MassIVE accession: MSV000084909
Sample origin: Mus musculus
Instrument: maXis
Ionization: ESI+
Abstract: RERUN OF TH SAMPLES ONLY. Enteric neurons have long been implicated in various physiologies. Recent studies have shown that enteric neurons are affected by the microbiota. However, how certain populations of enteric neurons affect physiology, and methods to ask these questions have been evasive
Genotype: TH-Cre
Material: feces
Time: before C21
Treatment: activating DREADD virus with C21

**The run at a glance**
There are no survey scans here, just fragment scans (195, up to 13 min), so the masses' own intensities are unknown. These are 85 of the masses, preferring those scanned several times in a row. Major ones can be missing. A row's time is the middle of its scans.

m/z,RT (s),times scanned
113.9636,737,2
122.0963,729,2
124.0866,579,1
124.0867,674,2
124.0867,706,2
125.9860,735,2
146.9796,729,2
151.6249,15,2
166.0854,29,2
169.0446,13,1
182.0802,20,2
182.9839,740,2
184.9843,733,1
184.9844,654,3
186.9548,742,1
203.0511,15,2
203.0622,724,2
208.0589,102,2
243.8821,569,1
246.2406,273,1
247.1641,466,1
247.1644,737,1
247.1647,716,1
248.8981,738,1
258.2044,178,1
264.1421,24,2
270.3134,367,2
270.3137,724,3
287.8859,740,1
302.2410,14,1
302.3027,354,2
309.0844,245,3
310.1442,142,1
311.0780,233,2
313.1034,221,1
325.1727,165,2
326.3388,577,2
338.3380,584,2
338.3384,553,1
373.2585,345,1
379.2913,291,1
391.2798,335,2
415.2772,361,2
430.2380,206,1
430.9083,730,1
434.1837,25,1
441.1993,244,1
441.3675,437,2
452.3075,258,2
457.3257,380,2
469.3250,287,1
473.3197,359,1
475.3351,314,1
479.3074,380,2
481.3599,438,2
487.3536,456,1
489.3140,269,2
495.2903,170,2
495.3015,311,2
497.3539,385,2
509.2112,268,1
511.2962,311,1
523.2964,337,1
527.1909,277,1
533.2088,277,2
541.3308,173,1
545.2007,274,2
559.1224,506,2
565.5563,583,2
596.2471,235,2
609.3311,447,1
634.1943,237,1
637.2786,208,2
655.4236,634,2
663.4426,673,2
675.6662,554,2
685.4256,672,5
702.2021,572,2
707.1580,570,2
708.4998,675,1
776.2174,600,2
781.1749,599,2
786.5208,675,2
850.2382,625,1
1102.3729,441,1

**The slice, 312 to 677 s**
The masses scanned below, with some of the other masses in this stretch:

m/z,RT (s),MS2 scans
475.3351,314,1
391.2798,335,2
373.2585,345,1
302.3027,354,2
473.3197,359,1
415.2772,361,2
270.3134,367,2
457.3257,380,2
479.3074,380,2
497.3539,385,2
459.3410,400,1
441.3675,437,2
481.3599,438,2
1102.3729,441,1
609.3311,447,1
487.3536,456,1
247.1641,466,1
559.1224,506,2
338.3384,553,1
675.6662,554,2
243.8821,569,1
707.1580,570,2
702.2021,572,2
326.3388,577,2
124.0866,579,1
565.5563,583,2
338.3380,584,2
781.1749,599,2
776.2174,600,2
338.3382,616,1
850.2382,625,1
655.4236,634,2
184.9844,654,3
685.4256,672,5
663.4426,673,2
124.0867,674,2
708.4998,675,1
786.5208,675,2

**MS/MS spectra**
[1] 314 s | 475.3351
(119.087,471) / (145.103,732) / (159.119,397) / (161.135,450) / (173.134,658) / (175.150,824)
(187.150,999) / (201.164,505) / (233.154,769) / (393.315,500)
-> Likely formula C29H46O5 ([M+H]+, ion C29H47O5+).

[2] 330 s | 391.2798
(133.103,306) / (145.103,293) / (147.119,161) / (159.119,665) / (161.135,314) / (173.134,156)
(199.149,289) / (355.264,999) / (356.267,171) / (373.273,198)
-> Likely formula C24H38O4 ([M+H]+, ion C24H39O4+). Some main peaks are unassigned, so the spectrum may be mixed.

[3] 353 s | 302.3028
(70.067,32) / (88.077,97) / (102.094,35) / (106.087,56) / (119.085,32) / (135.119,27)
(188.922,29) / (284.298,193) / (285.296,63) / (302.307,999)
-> Ion formula probably C18H40NO2+.

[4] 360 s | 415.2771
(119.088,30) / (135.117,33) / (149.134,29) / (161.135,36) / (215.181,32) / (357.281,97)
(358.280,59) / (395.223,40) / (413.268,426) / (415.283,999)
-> Ion formula C24H40NaO4+; adduct and structure open.

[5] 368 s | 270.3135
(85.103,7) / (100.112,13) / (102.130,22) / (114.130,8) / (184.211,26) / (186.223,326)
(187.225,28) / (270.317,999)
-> Ion formula C18H40N+; adduct and structure open.

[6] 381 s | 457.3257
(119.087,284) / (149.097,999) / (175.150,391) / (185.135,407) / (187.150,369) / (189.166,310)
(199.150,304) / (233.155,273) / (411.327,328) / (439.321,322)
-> Likely formula C29H44O4 ([M+H]+, ion C29H45O4+).

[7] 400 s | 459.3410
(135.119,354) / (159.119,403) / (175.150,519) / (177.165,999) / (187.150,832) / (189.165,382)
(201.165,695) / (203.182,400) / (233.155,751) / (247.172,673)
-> Likely formula C29H46O4 ([M+H]+, ion C29H47O4+).

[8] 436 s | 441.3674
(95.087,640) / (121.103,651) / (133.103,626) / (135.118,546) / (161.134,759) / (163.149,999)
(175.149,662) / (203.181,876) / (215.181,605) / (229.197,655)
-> [M+H]+ of C30H48O2, probably Soyaspongenol C, CC1(C)C=CC2(C)CCC3(C)C(=CCC4C5(C)CCC(O)C(C)(CO)C5CCC43C)C2C1.

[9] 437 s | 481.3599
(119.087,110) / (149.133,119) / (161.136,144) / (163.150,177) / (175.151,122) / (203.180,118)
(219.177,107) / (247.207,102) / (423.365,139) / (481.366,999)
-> Ion formula probably C30H50NaO3+. This scan alone may not settle the call.

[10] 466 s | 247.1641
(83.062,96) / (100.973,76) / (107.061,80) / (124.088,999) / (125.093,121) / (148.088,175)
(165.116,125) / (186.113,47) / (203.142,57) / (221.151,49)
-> Ion formula probably C12H19N6+. Estimated probability 0.74.
Peak assignments: 83.062 C4H7N2+; 107.061 C6H7N2+; 124.088 C6H10N3+; 148.088 C8H10N3+ loss of C4H9N3; 221.151 C10H17N6+ loss of C2H2

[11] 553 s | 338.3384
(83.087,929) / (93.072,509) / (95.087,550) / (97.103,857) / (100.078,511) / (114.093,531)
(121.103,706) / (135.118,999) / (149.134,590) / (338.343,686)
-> Ion formula probably C22H44NO+.

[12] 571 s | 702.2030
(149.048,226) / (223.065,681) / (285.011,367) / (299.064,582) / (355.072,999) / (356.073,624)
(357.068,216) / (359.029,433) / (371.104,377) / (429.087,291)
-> Likely siloxane background ion. Estimated probability 0.95.

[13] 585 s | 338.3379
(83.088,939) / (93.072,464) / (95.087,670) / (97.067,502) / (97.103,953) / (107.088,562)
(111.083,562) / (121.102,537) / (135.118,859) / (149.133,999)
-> Ion formula probably C22H44NO+. This scan alone may not settle the call. Some main peaks are unassigned, so the spectrum may be mixed.

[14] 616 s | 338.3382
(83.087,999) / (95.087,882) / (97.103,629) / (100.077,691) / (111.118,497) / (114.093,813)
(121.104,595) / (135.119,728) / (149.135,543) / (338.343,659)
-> Ion formula C22H44NO+; adduct and structure open. Some main peaks are unassigned, so the spectrum may be mixed.

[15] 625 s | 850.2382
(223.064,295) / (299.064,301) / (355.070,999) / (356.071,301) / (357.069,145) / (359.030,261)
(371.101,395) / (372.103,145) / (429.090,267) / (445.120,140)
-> Likely siloxane background ion. Estimated probability 0.95.

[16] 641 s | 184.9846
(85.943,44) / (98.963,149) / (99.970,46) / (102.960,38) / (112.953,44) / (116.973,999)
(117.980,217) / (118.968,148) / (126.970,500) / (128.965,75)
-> Likely inorganic or metal-containing ion. Estimated probability 0.80.

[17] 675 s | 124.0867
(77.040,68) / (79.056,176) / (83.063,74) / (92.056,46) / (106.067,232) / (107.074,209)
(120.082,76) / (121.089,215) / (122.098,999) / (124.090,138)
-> Ion formula probably C6H10N3+. This spectrum alone may not be enough to confirm it. Some main peaks are unassigned, so the spectrum may be mixed.

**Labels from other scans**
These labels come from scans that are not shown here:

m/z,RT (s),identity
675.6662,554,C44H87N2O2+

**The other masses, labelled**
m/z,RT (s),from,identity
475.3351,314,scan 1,probably C29H46O5 [M+H]+
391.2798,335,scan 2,probably C24H38O4 [M+H]+ (the spectrum may be mixed)
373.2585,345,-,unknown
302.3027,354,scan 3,tentatively C18H40NO2+
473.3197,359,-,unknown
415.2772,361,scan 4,probably C24H40NaO4+
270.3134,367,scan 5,probably C18H40N+
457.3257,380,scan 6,probably C29H44O4 [M+H]+
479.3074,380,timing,probably [M+Na]+ of the molecule that gives 457.3257 (C29H44O4)
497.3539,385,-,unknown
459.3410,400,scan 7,probably C29H46O4 [M+H]+
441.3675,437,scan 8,"likely Soyaspongenol C, C30H48O2 [M+H]+"
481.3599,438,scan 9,tentatively C30H50NaO3+
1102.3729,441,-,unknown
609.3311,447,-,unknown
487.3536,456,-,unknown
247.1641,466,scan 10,tentatively C12H19N6+
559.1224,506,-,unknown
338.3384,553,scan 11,tentatively C22H44NO+
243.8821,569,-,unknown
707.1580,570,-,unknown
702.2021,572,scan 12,probably a siloxane background ion
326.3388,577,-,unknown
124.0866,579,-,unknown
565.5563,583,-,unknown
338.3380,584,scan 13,tentatively C22H44NO+ (the spectrum may be mixed)
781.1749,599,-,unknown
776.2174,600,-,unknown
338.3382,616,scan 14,probably C22H44NO+ (the spectrum may be mixed)
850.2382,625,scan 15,probably a siloxane background ion
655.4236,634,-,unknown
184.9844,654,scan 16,probably an inorganic or metal-containing ion
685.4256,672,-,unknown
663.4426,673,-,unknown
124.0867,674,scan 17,tentatively C6H10N3+ (the spectrum may be mixed)
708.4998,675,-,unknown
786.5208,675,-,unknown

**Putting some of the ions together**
- At 380 s, 2 masses probably come from one molecule, C29H44O4: 457.3257 [M+H]+ and 479.3074 [M+Na]+.